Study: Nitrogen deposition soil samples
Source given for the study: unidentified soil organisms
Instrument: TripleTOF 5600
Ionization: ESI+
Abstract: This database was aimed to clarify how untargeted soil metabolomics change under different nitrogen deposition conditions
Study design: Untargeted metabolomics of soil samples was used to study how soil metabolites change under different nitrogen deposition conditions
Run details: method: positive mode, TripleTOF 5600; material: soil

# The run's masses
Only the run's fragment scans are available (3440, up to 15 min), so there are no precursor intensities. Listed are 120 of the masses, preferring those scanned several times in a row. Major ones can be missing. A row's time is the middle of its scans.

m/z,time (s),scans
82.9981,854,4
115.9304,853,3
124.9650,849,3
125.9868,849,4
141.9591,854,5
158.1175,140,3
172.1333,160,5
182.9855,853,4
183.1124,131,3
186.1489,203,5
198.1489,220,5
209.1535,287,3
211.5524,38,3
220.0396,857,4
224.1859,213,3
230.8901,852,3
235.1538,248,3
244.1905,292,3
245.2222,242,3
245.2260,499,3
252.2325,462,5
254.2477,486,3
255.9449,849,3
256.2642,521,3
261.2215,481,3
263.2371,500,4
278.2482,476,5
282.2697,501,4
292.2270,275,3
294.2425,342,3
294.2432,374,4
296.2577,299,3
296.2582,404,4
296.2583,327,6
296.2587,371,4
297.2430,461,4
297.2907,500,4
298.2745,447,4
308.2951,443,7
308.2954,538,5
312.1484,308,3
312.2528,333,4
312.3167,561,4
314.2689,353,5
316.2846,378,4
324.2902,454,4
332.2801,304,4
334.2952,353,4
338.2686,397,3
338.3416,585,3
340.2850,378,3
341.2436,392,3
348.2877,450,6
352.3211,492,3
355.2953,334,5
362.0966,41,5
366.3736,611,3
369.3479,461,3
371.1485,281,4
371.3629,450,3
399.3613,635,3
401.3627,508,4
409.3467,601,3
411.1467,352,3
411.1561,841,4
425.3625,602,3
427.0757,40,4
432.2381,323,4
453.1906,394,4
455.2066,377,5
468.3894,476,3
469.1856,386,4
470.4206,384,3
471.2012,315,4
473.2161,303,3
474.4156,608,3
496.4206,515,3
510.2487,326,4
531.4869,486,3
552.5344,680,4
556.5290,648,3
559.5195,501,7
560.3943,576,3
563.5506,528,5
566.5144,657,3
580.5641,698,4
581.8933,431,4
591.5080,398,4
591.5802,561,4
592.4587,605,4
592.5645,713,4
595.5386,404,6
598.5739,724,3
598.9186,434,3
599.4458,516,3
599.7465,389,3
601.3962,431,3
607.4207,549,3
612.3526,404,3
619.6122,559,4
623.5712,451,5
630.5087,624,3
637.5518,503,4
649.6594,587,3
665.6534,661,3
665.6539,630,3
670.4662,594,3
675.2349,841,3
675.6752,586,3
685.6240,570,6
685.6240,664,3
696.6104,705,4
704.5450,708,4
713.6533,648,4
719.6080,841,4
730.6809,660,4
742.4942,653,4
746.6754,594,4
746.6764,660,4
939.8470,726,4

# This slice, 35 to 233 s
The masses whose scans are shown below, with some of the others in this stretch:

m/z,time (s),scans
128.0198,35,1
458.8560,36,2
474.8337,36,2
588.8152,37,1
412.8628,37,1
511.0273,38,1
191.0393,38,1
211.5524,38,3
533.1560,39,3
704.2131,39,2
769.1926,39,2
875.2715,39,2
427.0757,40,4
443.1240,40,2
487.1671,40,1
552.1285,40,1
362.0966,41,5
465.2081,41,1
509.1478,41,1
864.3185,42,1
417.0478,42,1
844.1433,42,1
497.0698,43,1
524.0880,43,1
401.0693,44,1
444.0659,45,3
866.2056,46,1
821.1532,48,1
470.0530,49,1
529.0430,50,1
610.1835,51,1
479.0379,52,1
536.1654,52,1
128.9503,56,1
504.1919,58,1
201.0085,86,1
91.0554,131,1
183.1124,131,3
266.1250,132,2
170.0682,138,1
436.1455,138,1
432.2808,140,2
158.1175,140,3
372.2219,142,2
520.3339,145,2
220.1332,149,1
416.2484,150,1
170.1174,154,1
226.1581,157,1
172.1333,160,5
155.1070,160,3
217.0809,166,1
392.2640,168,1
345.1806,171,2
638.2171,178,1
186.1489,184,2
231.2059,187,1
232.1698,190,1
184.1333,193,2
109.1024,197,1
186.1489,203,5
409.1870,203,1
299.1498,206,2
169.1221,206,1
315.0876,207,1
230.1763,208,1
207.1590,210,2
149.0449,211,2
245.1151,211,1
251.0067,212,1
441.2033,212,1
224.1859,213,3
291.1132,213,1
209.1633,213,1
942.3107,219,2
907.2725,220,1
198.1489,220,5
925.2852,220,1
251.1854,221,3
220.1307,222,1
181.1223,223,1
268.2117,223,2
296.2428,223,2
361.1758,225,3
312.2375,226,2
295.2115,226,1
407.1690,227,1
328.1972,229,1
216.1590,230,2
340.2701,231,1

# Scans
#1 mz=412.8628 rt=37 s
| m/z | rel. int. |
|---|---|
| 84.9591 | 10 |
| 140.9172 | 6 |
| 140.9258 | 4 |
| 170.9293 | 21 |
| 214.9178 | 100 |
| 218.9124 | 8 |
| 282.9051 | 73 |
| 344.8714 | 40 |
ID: Likely inorganic or metal-containing ion. Confidence 0.80.

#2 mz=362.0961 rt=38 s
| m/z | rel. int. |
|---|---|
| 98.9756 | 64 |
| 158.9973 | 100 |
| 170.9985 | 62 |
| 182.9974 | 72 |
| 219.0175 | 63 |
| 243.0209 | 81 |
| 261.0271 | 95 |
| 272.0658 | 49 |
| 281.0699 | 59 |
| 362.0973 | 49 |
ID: Not annotated.

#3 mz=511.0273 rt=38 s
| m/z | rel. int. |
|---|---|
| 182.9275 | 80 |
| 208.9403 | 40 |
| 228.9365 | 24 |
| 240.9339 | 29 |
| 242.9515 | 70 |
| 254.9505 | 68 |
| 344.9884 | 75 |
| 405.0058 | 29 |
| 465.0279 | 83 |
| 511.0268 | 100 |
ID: Likely inorganic or metal-containing ion. Confidence 0.80.

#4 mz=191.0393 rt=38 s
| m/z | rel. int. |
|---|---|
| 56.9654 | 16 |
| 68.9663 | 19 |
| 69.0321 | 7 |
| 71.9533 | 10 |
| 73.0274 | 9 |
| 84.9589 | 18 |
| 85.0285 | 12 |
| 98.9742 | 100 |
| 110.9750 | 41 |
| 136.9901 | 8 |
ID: Reads as calcium adduct ion (CaC6H14NOCl+). Confidence 0.64.

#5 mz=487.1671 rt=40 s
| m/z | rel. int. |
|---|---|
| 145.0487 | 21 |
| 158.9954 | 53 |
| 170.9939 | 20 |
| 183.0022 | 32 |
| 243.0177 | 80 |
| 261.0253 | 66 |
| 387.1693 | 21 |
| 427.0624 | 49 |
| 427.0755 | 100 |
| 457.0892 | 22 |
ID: Ion formula C18H31O15+; adduct and structure open. A better scan would help confirm this.

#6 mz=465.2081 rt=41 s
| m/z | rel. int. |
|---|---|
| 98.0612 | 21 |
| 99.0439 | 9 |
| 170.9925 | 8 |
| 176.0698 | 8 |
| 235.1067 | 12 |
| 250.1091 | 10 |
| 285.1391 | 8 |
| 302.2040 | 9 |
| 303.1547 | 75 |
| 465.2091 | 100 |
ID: Precursor loses C6H10O5 to 303.1547. Peaks explained: 303.1547 C13H23N2O6+, 250.1091 C13H16NO4+, 235.1067 C12H15N2O3+, 176.0698 C10H10NO2+, 99.0439 C5H7O2+, 98.0612 C5H8NO+. Tentatively COC1=C(NC(CCC(N)=O)COC2OC(CO)C(O)C(O)C2O)CC(O)(CO)CC1=O or a related isomer (C19H32N2O11, [M+H]+). Confidence 0.50.
Possible structures for C19H32N2O11 [M+H]+ (probability):
COC1=C(NC(CCC(N)=O)COC2OC(CO)C(O)C(O)C2O)CC(O)(CO)CC1=O (38%)
COC1=C(NC(CCC(N)=O)COC2C(CO)OC(O)C(O)C2O)CC(O)(CO)CC1=O (18%)
COC1=C(NC(CO)CCC(N)=O)CC(CO)(OC2C(CO)OC(O)C(O)C2O)CC1=O (3%)
not listed (41%)

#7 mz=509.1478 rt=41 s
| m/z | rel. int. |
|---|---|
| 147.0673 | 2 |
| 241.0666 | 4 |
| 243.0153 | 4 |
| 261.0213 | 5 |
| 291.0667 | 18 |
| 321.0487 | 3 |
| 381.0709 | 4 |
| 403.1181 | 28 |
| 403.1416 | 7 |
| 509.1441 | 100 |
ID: Assigned product ions: 403.1416 C14H27O13+, 403.1181 C15H24NaO11+, 291.0667 C9H16NaO9+, 261.0213 C7H10NaO9+, 243.0153 C9H7O8+. Likely formula C18H30O15 ([M+Na]+, ion C18H30NaO15+). Confidence 0.86.

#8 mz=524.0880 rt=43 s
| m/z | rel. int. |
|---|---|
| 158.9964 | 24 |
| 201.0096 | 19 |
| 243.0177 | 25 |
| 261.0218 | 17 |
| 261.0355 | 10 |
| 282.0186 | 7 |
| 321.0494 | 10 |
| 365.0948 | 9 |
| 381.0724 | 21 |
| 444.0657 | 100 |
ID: Ranked ion formulas (unconfirmed): C22H22NO12S+, score 0.20.

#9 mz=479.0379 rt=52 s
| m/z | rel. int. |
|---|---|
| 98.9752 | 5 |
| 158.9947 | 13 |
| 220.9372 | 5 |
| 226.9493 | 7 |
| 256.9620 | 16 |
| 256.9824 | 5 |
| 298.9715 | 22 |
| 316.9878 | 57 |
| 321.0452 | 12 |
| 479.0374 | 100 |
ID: Precursor loses C6H10O5 to 316.9878. Tentative composition C22H20ClO6S2+. Confidence 0.51.

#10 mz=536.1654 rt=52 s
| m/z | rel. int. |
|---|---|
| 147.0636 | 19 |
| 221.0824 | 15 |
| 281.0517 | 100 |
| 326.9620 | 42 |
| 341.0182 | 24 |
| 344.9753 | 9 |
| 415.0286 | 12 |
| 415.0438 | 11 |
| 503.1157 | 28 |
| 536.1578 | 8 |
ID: Likely siloxane background ion. Confidence 0.95.

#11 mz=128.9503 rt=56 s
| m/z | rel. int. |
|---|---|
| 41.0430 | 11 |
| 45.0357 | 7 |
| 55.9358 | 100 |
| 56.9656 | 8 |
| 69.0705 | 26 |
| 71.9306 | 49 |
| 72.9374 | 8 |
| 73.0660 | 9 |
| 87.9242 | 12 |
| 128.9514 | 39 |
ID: Likely inorganic or metal-containing ion. Confidence 0.80.

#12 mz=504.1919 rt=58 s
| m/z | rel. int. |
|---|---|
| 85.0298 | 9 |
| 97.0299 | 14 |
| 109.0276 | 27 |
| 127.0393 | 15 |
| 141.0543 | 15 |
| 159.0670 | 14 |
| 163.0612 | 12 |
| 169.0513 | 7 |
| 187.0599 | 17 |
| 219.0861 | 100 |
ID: Likely formula C18H30O15 ([M+NH4]+, ion C18H34NO15+). Confidence 0.95.

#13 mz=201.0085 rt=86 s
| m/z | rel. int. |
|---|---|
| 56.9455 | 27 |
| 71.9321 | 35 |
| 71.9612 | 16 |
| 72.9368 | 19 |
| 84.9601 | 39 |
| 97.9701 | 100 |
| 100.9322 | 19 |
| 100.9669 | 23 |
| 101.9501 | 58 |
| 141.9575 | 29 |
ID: Likely inorganic or metal-containing ion. Confidence 0.80.

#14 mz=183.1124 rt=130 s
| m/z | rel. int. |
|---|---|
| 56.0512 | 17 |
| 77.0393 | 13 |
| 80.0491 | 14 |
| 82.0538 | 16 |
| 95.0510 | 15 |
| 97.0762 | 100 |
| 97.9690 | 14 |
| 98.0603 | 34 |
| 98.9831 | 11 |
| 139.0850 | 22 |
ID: Ion formula C9H15N2O2+; adduct and structure open. Confidence 0.99.

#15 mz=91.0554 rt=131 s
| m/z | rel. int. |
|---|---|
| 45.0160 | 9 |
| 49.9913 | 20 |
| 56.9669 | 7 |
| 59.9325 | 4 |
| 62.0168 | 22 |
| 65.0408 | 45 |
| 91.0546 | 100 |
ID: Tentative composition C7H7+.

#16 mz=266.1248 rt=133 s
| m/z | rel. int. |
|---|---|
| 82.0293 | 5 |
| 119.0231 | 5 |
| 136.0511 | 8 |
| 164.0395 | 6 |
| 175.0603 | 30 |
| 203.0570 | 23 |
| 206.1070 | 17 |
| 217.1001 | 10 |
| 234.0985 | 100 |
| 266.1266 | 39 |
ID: Precursor loses CH4O to 234.0985, C3H9NO2 to 175.0603. Peaks explained: 234.0985 C10H12N5O2+, 175.0603 C8H7N4O+. Likely formula C11H15N5O3 ([M+H]+, ion C11H16N5O3+). Confidence 0.83.

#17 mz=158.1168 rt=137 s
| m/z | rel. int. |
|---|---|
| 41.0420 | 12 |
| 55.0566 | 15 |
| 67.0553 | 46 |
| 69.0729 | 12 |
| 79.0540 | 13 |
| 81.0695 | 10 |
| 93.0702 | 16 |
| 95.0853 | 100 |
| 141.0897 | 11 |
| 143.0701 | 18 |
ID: Ion formula C8H16NO2+; adduct and structure open. Confidence 1.00. Class: Oxanes.

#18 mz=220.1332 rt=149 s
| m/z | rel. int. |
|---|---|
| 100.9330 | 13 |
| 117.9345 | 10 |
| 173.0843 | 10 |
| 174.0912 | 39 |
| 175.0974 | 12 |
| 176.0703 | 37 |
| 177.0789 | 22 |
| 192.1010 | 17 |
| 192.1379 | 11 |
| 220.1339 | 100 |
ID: Assigned product ions: 176.0703 C10H10NO2+, 174.0912 C11H12NO+. Likely formula C13H17NO2 ([M+H]+, ion C13H18NO2+). Confidence 0.92.

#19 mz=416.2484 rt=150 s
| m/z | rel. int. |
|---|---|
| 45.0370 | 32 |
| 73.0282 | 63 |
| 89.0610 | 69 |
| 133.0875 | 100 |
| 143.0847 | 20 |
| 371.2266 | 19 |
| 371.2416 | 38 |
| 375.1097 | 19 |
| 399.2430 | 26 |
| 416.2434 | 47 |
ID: Fragment formulas: 133.0875 C6H13O3+, 89.0610 C4H9O2+. Ion formula C17H38NO10+; adduct and structure open. Confidence 0.90. Class: Carboxylic acids and derivatives.

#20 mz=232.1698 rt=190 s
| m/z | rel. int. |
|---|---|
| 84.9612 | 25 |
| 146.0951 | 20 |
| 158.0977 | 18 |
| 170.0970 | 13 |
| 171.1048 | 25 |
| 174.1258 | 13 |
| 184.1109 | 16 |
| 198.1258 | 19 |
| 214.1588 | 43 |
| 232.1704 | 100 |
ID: Precursor loses H2O to 214.1588. Fragment formulas: 214.1588 C15H20N+, 158.0977 C11H12N+, 146.0951 C10H12N+. Likely formula C15H21NO ([M+H]+, ion C15H22NO+). Confidence 0.73.

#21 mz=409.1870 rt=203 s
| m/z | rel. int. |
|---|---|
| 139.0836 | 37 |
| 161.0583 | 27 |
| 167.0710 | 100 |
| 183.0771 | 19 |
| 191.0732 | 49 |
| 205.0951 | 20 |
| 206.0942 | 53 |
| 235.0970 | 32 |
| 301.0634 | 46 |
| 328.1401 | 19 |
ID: Ranked ion formulas (unconfirmed): C22H25N4O4+, score 0.16.

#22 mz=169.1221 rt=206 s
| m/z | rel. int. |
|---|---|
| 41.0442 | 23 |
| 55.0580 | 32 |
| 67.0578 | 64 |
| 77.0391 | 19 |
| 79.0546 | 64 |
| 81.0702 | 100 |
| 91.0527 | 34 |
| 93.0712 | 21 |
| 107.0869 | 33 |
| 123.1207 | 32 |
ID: Ion formula C10H17O2+; adduct and structure open. Another ion of the same compound would help confirm this. Confidence 0.98.

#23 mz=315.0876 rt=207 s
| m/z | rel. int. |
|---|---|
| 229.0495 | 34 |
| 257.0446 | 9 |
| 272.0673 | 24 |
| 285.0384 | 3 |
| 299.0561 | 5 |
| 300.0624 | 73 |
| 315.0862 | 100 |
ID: C17H14O6, [M+H]+: Jaranol or an isomer (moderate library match). COc1cc(O)c2c(=O)c(OC)c(-c3ccc(O)cc3)oc2c1 Could also be Ermanin (COc1ccc(-c2oc3cc(O)cc(O)c3c(=O)c2OC)cc1).

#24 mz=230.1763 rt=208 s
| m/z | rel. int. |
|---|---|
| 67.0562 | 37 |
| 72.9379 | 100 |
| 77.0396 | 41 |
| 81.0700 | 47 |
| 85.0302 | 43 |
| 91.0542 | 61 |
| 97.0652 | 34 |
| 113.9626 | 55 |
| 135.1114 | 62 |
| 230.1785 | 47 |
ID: Tentative composition C12H24NO3+. Some main peaks are unassigned, so the spectrum may be mixed.

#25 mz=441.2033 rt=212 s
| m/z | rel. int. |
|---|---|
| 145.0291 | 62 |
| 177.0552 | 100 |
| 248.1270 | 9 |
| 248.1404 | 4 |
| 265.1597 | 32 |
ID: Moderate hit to Diferuloyl putrescine, COc1cc(C=CC(=O)NCCCCNC(=O)C=Cc2ccc(O)c(OC)c2)ccc1O; C24H28N2O6 as [M+H]+. The formula is firmer than the structure. Class: Benzenoids > Phenols.

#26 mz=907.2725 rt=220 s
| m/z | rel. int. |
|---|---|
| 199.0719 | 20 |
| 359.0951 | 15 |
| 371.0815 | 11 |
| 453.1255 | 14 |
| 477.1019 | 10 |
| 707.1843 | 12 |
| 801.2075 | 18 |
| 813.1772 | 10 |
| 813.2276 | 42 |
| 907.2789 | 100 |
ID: Likely formula C56H42O12 ([M+H]+, ion C56H43O12+). Confidence 1.00. Class: 2-arylbenzofuran flavonoids.
Possible structures for C56H42O12 [M+H]+ (probability):
Hopeaphenol, Oc1ccc(C2Oc3cc(O)cc4c3C2c2cc(O)cc(O)c2C(c2ccc(O)cc2)C4C2c3cc(O)cc4c3C(c3cc(O)cc(O)c3C2c2ccc(O)cc2)C(c2ccc(O)cc2)O4)cc1 (43%)
Oc1ccc(C2Oc3cc(O)c4c(c3C2c2cc(O)cc(O)c2)C2C(c3ccc(O)cc3)c3c(O)cc(O)cc3C3c5c(cc(O)cc5C2C4c2ccc(O)cc2)OC3c2ccc(O)cc2)cc1 (11%)
Oc1ccc(C2Oc3cc(O)c4c5c3C2c2cc(O)cc(O)c2C(c2ccc(O)cc2)C5c2c(O)cc(O)c3c2C(C4c2ccc(O)cc2)C(c2cc(O)cc(O)c2)C3c2ccc(O)cc2)cc1 (8%)
Oc1ccc(C2Oc3cc(O)c4c(c3C2c2cc(O)cc(O)c2)C2C(c3ccc(O)cc3)c3c(O)cc5c(c3C2C4c2ccc(O)cc2)C(c2cc(O)cc(O)c2)C(c2ccc(O)cc2)O5)cc1 (6%)
Oc1ccc(C2Oc3cc(O)cc4c3C2c2cc(O)c(O)cc2C(c2ccc(O)cc2)C4C2c3cc(O)cc4c3C(c3cc(O)cc(O)c3C2c2ccc(O)cc2)C(c2ccc(O)cc2)O4)cc1 (5%)
not listed (27%)

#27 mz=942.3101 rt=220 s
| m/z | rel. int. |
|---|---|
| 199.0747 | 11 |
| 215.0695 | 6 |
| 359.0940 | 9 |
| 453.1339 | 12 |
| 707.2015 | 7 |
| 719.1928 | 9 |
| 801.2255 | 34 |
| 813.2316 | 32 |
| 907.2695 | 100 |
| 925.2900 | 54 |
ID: Ion formula C56H48NO13+; adduct and structure open. Confidence 0.93. Class: 2-arylbenzofuran flavonoids.

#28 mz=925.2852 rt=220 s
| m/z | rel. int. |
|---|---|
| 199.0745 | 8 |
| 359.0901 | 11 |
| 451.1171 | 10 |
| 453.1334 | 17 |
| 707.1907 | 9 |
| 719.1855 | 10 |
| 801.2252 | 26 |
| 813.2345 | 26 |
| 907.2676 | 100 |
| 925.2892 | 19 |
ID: Tentatively Kobophenol A, Oc1ccc(C2Oc3cc(O)cc(C4c5c(cc(O)cc5C5C(c6ccc(O)cc6)OC(c6ccc(O)cc6)C5c5cc(O)cc(O)c5)OC4c4ccc(O)cc4)c3C2c2cc(O)cc(O)c2)cc1 or a related isomer (C56H44O13, [M+H]+). Confidence 0.50. Class: 2-arylbenzofuran flavonoids.
Possible structures for C56H44O13 [M+H]+ (probability):
Kobophenol A, Oc1ccc(C2Oc3cc(O)cc(C4c5c(cc(O)cc5C5C(c6ccc(O)cc6)OC(c6ccc(O)cc6)C5c5cc(O)cc(O)c5)OC4c4ccc(O)cc4)c3C2c2cc(O)cc(O)c2)cc1 (15%)
Oc1ccc(C(O)C2c3c(C4c5cc(O)cc6c5C(c5cc(O)cc(O)c5C4c4ccc(O)cc4)C(c4ccc(O)cc4)O6)c(O)cc(O)c3C(c3ccc(O)cc3)C2c2cc(O)cc(O)c2)cc1 (6%)
Oc1ccc(C(O)C2c3c4c(cc(O)c3C(c3ccc(O)cc3)C2c2cc(O)cc(O)c2)OC(c2ccc(O)cc2)C4c2cc(O)cc3c2C(c2cc(O)cc(O)c2)C(c2ccc(O)cc2)O3)cc1 (in silico) (5%)
not listed (74%)

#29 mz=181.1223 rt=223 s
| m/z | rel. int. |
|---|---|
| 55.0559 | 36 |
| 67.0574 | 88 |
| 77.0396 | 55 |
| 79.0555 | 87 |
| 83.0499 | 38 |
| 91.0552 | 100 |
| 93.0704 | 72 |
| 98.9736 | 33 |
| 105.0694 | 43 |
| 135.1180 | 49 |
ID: Precursor loses CH2O2 to 135.1180. Likely formula C11H16O2 ([M+H]+, ion C11H17O2+). A better scan would help confirm this. Confidence 0.72.

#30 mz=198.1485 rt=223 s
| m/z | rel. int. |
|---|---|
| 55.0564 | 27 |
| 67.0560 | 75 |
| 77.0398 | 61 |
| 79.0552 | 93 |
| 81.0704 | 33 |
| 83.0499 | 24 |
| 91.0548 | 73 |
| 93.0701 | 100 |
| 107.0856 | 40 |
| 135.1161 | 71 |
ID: Elutes with scan 29, and the two masses fit one molecule, C11H16O2, as [M+H]+ there and [M+NH4]+ here. So this ion is probably C11H20NO2+.

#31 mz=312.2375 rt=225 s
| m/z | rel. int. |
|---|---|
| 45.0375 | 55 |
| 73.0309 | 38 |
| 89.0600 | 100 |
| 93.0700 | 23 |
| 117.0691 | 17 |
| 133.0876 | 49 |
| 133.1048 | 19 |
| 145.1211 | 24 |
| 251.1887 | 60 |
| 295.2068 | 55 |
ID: Ion formula C14H34NO6+; adduct and structure open.

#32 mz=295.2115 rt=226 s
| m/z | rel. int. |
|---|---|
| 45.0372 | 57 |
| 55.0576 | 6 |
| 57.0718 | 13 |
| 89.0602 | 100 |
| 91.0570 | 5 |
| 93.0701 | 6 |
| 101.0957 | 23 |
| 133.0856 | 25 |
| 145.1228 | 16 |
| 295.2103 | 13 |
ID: Assigned ions: 145.1228 C8H17O2+, 133.0856 C6H13O3+, 101.0957 C6H13O+, 93.0701 C7H9+, 89.0602 C4H9O2+. [M+H]+ of C14H30O6; best candidate, uncertain: 2-[2-[2-[2-(2-butoxyethoxy)ethoxy]ethoxy]ethoxy]ethanol, CCCCOCCOCCOCCOCCOCCO. Confidence 0.65. Class: Organooxygen compounds.
Possible structures for C14H30O6 [M+H]+ (probability):
2-[2-[2-[2-(2-butoxyethoxy)ethoxy]ethoxy]ethoxy]ethanol, CCCCOCCOCCOCCOCCOCCO (65%)
not listed (35%)

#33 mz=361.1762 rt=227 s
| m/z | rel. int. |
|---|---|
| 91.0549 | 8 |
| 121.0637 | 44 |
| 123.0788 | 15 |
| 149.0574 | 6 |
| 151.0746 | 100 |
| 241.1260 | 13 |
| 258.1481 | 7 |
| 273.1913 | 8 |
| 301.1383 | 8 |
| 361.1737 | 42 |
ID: Tentative composition C19H25N2O5+. A better scan would help confirm this. Confidence 0.71.

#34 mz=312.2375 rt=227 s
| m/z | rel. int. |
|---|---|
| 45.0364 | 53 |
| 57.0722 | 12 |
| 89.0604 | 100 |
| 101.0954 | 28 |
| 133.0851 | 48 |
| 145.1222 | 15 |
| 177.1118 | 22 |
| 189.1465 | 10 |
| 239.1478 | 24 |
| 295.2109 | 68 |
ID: Appears at about the same time as scan 32, and together they fit one molecule, C14H30O6, as [M+H]+ there and [M+NH4]+ here. That would make the ion C14H34NO6+.
Possible structures for C14H30O6 [M+NH4]+ (probability):
2-[2-[2-[2-(2-butoxyethoxy)ethoxy]ethoxy]ethoxy]ethanol, CCCCOCCOCCOCCOCCOCCO (46%)
not listed (54%)

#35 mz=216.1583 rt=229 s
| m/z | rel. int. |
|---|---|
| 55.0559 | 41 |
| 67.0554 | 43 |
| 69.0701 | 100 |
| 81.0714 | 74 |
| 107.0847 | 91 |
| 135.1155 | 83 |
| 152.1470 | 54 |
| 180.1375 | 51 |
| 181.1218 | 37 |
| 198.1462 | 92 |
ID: Precursor loses H2O + NH3 to 181.1218, 2 H2O to 180.1375. Likely formula C11H21NO3 ([M+H]+, ion C11H22NO3+). Confidence 0.93. Class: Fatty Acyls. A better scan would help confirm this.
Possible structures for C11H21NO3 [M+H]+ (probability):
11-amino-11-oxoundecanoic acid, NC(=O)CCCCCCCCCC(=O)O (in silico) (16%)
not listed (84%)

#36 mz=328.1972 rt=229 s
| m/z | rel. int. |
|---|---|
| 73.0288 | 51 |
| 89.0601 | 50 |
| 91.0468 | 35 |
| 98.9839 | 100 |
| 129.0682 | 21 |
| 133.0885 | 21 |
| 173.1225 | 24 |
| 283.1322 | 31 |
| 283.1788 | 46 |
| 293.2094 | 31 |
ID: Fragments with one fitting formula: 89.0601 C4H9O2+, 73.0288 C3H5O2+. Possible markers: 89.0601 (polyethylene glycol unit).

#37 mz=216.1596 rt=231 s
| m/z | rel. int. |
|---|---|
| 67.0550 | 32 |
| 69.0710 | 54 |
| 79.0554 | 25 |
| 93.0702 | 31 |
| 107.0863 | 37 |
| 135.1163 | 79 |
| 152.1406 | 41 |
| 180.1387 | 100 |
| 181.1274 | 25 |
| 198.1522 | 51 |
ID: Fragment formulas: 180.1387 C11H18NO+, 135.1163 C10H15+, 107.0863 C8H11+, 69.0710 C5H9+. Likely formula C11H21NO3 ([M+H]+, ion C11H22NO3+). Confidence 0.99.
Possible structures for C11H21NO3 [M+H]+ (probability):
11-amino-11-oxoundecanoic acid, NC(=O)CCCCCCCCCC(=O)O (in silico) (18%)
not listed (82%)

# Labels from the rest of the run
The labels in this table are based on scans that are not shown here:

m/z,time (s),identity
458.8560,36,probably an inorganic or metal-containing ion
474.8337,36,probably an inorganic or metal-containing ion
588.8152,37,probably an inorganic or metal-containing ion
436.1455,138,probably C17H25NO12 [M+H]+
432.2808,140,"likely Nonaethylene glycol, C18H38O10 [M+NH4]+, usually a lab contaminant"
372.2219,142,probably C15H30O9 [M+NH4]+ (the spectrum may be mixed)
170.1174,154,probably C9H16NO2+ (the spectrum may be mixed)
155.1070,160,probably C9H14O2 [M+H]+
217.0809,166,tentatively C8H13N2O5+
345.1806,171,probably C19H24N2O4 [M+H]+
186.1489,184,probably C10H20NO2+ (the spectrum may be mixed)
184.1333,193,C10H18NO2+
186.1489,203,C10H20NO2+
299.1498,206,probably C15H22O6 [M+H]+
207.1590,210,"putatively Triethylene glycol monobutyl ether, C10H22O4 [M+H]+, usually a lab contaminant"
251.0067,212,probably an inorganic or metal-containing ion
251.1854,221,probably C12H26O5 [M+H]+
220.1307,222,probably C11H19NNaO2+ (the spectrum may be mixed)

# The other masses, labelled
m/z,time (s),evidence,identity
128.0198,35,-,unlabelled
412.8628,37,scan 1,probably an inorganic or metal-containing ion
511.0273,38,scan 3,probably an inorganic or metal-containing ion
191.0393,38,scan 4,probably a calcium adduct ion
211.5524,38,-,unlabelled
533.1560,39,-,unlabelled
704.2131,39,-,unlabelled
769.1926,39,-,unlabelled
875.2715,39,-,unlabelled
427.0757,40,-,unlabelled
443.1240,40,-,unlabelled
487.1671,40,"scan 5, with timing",probably [M+H]+ of the molecule that gives 509.1478 (C18H30O15)
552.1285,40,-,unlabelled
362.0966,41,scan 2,unlabelled
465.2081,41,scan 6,"tentatively COC1=C(NC(CCC(N)=O)COC2OC(CO)C(O)C(O)C2O)CC(O)(CO)CC1=O or an isomer, C19H32N2O11 [M+H]+"
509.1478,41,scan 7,probably C18H30O15 [M+Na]+
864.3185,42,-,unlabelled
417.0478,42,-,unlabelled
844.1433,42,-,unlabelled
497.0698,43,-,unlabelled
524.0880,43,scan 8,unlabelled
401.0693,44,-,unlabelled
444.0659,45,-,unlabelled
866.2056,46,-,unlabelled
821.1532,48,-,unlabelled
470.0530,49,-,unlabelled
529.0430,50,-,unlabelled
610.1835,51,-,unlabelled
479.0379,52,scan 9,tentatively C22H20ClO6S2+
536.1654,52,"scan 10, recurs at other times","probably a siloxane background ion (perhaps background, or a peak's tail)"
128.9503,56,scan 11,probably an inorganic or metal-containing ion
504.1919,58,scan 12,probably C18H30O15 [M+NH4]+
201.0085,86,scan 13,probably an inorganic or metal-containing ion
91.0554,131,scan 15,tentatively C7H7+
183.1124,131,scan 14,C9H15N2O2+
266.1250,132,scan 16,probably C11H15N5O3 [M+H]+
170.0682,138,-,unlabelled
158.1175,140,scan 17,C8H16NO2+
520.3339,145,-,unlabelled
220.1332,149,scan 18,probably C13H17NO2 [M+H]+
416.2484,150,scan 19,C17H38NO10+
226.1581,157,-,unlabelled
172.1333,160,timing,probably [M+NH4]+ of the molecule that gives 155.1070 (C9H14O2)
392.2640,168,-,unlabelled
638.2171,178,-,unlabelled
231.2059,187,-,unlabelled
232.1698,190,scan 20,probably C15H21NO [M+H]+
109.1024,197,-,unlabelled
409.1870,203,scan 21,unlabelled
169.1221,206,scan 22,probably C10H17O2+
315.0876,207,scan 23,"tentatively Jaranol or an isomer, C17H14O6 [M+H]+"
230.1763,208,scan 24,tentatively C12H24NO3+ (the spectrum may be mixed)
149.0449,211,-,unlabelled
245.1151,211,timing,"probably [M+K]+ of the molecule that gives 207.1590 (putatively Triethylene glycol monobutyl ether), usually a lab contaminant"
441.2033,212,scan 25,"tentatively Diferuloyl putrescine or an isomer, C24H28N2O6 [M+H]+"
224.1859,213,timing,"probably [M+NH4]+ of the molecule that gives 207.1590 (putatively Triethylene glycol monobutyl ether), usually a lab contaminant"
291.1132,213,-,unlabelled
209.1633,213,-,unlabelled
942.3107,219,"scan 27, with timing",probably [M+NH4]+ of the molecule that gives 925.2852 (tentatively Kobophenol A or an isomer)
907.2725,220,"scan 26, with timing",probably [M+H-H2O]+ of the molecule that gives 925.2852 (tentatively Kobophenol A or an isomer)
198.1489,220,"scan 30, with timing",probably [M+NH4]+ of the molecule that gives 181.1223 (C11H16O2)
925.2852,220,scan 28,"tentatively Kobophenol A or an isomer, C56H44O13 [M+H]+"
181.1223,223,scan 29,probably C11H16O2 [M+H]+
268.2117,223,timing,probably [M+NH4]+ of the molecule that gives 251.1854 (C12H26O5)
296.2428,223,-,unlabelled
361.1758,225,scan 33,tentatively C19H25N2O5+
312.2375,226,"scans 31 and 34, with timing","probably [M+NH4]+ of the molecule that gives 295.2115 (C14H30O6), usually a lab contaminant"
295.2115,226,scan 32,"tentatively 2-[2-[2-[2-(2-butoxyethoxy)ethoxy]ethoxy]ethoxy]ethanol, C14H30O6 [M+H]+, usually a lab contaminant"
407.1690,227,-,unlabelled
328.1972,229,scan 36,unlabelled
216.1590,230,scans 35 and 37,probably C11H21NO3 [M+H]+
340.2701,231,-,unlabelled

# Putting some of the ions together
- At 41 s, 2 masses probably come from one molecule, C18H30O15: 509.1478 [M+Na]+ and 487.1671 [M+H]+.
- At 160 s, 2 masses probably come from one molecule, C9H14O2: 155.1070 [M+H]+ and 172.1333 [M+NH4]+.
- At 210 s, 3 masses probably come from one molecule, putatively Triethylene glycol monobutyl ether (C10H22O4), usually a lab contaminant: 207.1590 [M+H]+, 224.1859 [M+NH4]+ and 245.1151 [M+K]+.
- At 220 s, 3 masses probably come from one molecule, tentatively Kobophenol A or an isomer (C56H44O13): 925.2852 [M+H]+, 942.3107 [M+NH4]+ and 907.2725 [M+H-H2O]+.
- At 221 s, 2 masses probably come from one molecule, C12H26O5: 251.1854 [M+H]+ and 268.2117 [M+NH4]+.
- At 223 s, 2 masses probably come from one molecule, C11H16O2: 181.1223 [M+H]+ and 198.1489 [M+NH4]+.
- At 226 s, 2 masses probably come from one molecule, tentatively 2-[2-[2-[2-(2-butoxyethoxy)ethoxy]ethoxy]ethoxy]ethanol (C14H30O6), usually a lab contaminant: 295.2115 [M+H]+ and 312.2375 [M+NH4]+.